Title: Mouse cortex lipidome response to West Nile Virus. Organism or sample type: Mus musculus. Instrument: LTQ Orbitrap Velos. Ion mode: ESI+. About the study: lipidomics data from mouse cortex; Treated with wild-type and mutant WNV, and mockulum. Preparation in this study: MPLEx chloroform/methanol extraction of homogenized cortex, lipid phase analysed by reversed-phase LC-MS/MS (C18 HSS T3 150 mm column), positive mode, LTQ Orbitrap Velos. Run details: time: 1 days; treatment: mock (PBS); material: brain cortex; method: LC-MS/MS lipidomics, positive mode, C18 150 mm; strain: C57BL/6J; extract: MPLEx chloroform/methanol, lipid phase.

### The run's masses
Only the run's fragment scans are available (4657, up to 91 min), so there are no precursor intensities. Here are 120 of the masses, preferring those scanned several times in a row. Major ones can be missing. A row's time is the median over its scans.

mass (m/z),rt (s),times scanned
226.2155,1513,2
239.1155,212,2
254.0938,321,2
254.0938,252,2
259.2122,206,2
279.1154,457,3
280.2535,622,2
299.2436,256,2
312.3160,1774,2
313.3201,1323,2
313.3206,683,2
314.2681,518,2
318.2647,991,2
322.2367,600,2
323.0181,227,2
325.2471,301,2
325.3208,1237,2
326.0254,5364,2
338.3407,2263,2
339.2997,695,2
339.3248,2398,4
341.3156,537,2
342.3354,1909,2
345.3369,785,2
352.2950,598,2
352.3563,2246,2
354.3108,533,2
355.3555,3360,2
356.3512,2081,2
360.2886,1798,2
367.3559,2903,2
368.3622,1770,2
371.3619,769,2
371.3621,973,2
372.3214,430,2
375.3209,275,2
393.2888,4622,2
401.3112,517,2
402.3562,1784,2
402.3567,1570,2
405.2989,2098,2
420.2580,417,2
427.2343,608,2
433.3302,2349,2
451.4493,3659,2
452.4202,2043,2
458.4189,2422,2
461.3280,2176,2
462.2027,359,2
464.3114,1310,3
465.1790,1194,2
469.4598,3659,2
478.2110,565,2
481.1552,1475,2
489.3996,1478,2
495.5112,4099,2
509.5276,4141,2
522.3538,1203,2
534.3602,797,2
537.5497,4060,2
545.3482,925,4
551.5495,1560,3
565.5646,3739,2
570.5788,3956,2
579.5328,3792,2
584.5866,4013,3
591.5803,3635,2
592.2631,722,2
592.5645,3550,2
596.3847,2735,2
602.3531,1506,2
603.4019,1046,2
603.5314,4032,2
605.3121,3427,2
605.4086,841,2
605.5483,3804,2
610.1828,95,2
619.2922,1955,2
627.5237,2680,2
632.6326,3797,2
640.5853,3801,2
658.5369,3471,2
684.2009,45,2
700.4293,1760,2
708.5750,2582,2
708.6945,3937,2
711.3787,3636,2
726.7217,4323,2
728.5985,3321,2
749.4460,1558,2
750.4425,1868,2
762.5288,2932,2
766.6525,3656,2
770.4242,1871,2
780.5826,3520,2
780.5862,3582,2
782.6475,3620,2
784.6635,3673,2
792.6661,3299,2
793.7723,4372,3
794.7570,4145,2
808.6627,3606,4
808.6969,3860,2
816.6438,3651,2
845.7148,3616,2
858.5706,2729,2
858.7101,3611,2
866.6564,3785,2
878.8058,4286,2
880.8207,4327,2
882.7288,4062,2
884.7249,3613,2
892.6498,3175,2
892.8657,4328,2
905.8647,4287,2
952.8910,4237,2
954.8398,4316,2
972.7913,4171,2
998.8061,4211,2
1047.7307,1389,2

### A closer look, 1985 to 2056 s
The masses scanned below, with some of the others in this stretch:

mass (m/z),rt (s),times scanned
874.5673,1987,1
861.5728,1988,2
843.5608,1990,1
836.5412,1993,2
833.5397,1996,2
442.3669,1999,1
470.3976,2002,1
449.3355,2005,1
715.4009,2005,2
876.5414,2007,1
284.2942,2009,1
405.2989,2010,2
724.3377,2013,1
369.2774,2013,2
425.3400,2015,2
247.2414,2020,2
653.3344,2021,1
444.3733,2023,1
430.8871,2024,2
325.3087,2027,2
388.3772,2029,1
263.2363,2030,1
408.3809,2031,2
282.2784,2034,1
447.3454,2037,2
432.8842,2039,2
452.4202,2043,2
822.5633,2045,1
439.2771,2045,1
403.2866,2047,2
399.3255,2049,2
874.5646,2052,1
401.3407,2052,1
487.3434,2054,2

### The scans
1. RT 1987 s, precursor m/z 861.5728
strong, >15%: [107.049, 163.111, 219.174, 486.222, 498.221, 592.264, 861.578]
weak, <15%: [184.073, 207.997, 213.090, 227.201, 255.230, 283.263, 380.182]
Low-mass fragments fit 163.111 C11H15O+, 107.049 C7H7O+.

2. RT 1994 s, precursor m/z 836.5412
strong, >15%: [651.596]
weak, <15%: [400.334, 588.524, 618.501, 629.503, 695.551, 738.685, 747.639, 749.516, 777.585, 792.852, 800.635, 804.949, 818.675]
Ion C46H79NO10P+, likely [M+H]+ of C46H78NO10P; structure open. Class: Glycerophospholipids. This scan alone may not settle the call.
Annotated peaks: m/z 695.551 C45H76O3P+ | m/z 651.596 C44H77NO2+•

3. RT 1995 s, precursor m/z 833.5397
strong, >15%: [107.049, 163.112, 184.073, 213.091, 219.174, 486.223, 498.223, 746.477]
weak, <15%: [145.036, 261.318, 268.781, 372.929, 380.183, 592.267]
Low-mass fragments fit 163.112 C11H15O+, 107.049 C7H7O+.

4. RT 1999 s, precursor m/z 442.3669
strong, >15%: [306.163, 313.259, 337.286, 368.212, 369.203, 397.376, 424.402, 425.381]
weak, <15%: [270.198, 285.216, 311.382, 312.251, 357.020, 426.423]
Tentative composition C29H48NO2+. This scan alone may not settle the call. Much of the strong signal is not assigned to this ion.

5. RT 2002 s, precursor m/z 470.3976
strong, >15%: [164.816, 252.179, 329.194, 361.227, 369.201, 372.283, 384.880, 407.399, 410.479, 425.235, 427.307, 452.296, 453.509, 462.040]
Tentative composition C31H52NO2+. This scan alone may not settle the call.

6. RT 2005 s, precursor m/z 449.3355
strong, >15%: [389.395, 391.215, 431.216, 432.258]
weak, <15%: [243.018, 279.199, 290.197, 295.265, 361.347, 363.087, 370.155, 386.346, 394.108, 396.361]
Tentative composition C26H45N2O4+. This scan alone may not settle the call.

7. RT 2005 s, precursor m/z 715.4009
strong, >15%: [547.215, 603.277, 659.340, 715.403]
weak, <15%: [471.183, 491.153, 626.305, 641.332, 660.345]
Precursor loses C4H8 to 659.340. Ranked ion formulas (unconfirmed): C38H60NaO11+ 0.29; C40H59O11+ 0.25.

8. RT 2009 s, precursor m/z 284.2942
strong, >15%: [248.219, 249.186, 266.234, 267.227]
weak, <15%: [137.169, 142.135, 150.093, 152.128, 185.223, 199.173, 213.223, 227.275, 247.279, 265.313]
Tentative composition C18H38NO+. Much of the strong signal is not assigned to this ion.

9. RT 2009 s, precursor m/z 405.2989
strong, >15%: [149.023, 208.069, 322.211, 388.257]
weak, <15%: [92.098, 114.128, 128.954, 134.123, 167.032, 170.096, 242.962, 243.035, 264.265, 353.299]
Tentative composition C25H41O4+.

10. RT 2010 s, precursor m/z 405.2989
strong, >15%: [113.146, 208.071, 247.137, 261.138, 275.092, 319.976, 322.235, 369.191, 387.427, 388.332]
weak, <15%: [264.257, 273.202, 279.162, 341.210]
Tentative composition C25H41O4+. This scan alone may not settle the call.

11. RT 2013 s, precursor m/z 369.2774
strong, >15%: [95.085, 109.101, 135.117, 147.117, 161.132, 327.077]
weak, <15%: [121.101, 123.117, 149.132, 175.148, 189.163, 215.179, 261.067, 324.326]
Low-mass fragments fit 161.132 C12H17+, 149.132 C11H17+, 147.117 C11H15+, 135.117 C10H15+, 123.117 C9H15+, 121.101 C9H13+, 109.101 C8H13+, 95.085 C7H11+.

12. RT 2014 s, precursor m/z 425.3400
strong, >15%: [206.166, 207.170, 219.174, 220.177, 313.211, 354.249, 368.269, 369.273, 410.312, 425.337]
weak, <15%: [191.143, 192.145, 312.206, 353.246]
Tentative composition C29H45O2+. Much of the strong signal is not assigned to this ion.

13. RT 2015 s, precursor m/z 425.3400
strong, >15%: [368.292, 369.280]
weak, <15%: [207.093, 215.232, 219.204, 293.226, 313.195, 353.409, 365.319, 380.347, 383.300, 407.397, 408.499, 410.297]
Tentative composition C29H45O2+.
Annotated peaks: m/z 369.280 C25H37O2+

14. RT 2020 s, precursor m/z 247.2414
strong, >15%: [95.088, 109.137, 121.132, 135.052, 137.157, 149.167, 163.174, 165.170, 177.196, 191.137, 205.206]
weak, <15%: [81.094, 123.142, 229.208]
Composition C18H31+; not identified further. This scan alone may not settle the call. Much of the strong signal is not assigned to this ion.

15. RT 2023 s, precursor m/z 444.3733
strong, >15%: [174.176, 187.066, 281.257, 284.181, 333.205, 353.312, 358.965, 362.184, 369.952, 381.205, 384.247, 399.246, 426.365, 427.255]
Precursor loses H2O to 426.365, C3H9NO2 to 353.312.

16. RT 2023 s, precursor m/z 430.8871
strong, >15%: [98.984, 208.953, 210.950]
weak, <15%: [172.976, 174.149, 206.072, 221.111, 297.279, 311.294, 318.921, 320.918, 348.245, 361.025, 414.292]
Likely inorganic or metal-containing ion.

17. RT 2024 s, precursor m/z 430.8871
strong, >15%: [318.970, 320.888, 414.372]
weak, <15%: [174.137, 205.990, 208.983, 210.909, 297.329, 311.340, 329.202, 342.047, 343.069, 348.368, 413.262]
Likely inorganic or metal-containing ion. This scan alone may not settle the call.

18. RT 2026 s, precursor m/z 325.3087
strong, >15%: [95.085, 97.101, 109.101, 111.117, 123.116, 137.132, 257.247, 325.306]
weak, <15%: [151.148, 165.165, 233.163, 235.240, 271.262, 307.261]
Tentative composition C21H41O2+.
Annotated peaks: m/z 271.262 C17H35O2+ | m/z 257.247 C16H33O2+ | m/z 151.148 C11H19+ | m/z 137.132 C10H17+ | m/z 123.116 C9H15+ | m/z 111.117 C8H15+ | m/z 109.101 C8H13+ | m/z 97.101 C7H13+ | m/z 95.085 C7H11+

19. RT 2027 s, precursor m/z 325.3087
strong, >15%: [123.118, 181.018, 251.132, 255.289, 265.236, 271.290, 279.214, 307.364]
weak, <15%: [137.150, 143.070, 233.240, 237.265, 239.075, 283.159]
Tentative composition C21H41O2+. This scan alone may not settle the call. Much of the strong signal is not assigned to this ion.

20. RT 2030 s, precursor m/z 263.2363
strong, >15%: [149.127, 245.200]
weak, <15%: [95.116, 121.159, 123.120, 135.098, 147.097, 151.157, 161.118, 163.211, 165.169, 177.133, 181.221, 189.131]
Composition C18H31O+; not identified further. This scan alone may not settle the call. Much of the strong signal is not assigned to this ion.

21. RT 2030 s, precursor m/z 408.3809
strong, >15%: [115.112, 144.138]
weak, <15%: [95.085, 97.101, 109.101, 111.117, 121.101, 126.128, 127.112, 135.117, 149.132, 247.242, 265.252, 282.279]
Composition C26H50NO2+; not identified further.
Annotated peaks: m/z 282.279 C18H36NO+ | m/z 265.252 C18H33O+ | m/z 247.242 C18H31+ | m/z 144.138 C8H18NO+ | m/z 135.117 C10H15+ | m/z 127.112 C8H15O+ | m/z 121.101 C9H13+ | m/z 115.112 C7H15O+ | m/z 109.101 C8H13+ | m/z 97.101 C7H13+ | m/z 95.085 C7H11+

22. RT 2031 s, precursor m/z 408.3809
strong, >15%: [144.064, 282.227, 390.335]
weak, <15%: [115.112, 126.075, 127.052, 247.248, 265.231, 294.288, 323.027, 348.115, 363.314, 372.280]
Composition C26H50NO2+; not identified further. This scan alone may not settle the call. Much of the strong signal is not assigned to this ion.

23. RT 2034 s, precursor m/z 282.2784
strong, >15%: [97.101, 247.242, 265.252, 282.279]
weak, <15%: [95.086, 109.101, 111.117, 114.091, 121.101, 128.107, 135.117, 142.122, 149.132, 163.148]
Tentatively the lipid FA 18:1 amide (C18H35NO, [M+H]+).
Annotated peaks: m/z 282.279 C18H36NO+ precursor | m/z 265.252 C18H33O+ | m/z 247.242 C18H31+ | m/z 149.132 C11H17+ | m/z 142.122 C8H16NO+ | m/z 135.117 C10H15+ | m/z 128.107 C7H14NO+ | m/z 121.101 C9H13+ | m/z 114.091 C6H12NO+ | m/z 111.117 C8H15+ | m/z 109.101 C8H13+ | m/z 97.101 C7H13+ | m/z 95.086 C7H11+

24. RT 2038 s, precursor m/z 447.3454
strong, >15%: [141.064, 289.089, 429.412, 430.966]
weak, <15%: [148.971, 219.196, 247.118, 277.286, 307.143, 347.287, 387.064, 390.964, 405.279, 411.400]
Tentative composition C28H47O4+. Much of the strong signal is not assigned to this ion.

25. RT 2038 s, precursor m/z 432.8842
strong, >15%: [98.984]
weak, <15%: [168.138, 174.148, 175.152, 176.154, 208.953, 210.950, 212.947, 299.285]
Likely inorganic or metal-containing ion.

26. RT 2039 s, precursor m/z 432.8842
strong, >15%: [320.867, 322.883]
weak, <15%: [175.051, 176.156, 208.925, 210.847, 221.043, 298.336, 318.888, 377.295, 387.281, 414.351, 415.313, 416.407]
Likely inorganic or metal-containing ion. This scan alone may not settle the call.

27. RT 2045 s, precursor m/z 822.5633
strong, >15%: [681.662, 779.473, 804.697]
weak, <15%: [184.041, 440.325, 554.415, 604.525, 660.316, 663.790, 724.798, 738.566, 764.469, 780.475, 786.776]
Tentative composition C46H81NO9P+. This scan alone may not settle the call. Much of the strong signal is not assigned to this ion.

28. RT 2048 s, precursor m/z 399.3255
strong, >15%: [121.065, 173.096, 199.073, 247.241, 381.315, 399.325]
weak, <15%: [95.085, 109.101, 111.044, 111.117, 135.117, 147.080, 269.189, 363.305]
Tentative composition C27H43O2+. Class: Steroids and steroid derivatives.
Annotated peaks: m/z 399.325 C27H43O2+ precursor | m/z 381.315 C27H41O+ | m/z 363.305 C27H39+ | m/z 269.189 C19H25O+ | m/z 247.241 C18H31+ | m/z 173.096 C12H13O+ | m/z 147.080 C10H11O+ | m/z 135.117 C10H15+ | m/z 121.065 C8H9O+ | m/z 111.117 C8H15+ | m/z 111.044 C6H7O2+ | m/z 109.101 C8H13+ | m/z 95.085 C7H11+

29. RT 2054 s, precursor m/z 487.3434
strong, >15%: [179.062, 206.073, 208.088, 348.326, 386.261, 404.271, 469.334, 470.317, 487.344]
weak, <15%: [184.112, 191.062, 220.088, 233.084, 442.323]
Precursor loses NH3 to 470.317, H2O to 469.334. Ranked ion formulas (unconfirmed): C30H48ClN2O+ 0.53. The first would be C30H47ClN2O as [M+H]+. If C30H48ClN2O+: fragments: 470.317 C30H45ClNO+, 469.334 C30H46ClN2+, 442.323 C29H45ClN+, 404.271 C25H39ClNO+, 386.261 C25H37ClN+, 348.326 C23H42NO+, 220.088 C13H15ClN+, 208.088 C12H15ClN+, 206.073 C12H13ClN+, 191.062 C12H12Cl+, 184.112 C13H14N+, 179.062 C11H12Cl+.

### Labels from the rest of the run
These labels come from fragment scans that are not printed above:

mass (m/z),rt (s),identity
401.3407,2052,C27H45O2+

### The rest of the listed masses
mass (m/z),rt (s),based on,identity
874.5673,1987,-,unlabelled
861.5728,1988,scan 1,unlabelled
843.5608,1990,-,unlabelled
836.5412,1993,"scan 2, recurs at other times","probably C46H78NO10P [M+H]+ (perhaps background, or a peak's tail)"
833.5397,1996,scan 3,unlabelled
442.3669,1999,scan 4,tentatively C29H48NO2+ (the spectrum may be mixed)
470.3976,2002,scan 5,tentatively C31H52NO2+
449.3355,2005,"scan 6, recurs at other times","tentatively C26H45N2O4+ (perhaps background, or a peak's tail)"
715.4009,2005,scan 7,unlabelled
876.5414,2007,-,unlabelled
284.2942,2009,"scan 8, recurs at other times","tentatively C18H38NO+ (the spectrum may be mixed) (perhaps background, or a peak's tail)"
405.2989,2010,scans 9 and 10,tentatively C25H41O4+
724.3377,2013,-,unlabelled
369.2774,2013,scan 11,unlabelled
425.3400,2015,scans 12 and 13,tentatively C29H45O2+ (the spectrum may be mixed)
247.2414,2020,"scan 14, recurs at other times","probably C18H31+ (the spectrum may be mixed) (perhaps background, or a peak's tail)"
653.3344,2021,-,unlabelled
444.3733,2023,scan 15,unlabelled
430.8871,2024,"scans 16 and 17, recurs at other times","probably an inorganic or metal-containing ion (perhaps background, or a peak's tail)"
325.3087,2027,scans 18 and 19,tentatively C21H41O2+
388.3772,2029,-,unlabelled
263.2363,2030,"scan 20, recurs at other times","probably C18H31O+ (the spectrum may be mixed) (perhaps background, or a peak's tail)"
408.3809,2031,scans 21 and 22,C26H50NO2+
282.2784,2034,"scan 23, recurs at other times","tentatively FA 18:1 amide, C18H35NO [M+H]+, usually a lab contaminant (perhaps background, or a peak's tail)"
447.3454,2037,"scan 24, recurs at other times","tentatively C28H47O4+ (the spectrum may be mixed) (perhaps background, or a peak's tail)"
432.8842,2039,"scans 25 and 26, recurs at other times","probably an inorganic or metal-containing ion (perhaps background, or a peak's tail)"
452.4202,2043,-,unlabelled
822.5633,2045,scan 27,tentatively C46H81NO9P+ (the spectrum may be mixed)
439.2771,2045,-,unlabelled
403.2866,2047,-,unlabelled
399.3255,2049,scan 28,tentatively C27H43O2+
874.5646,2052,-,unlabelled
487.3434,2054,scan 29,unlabelled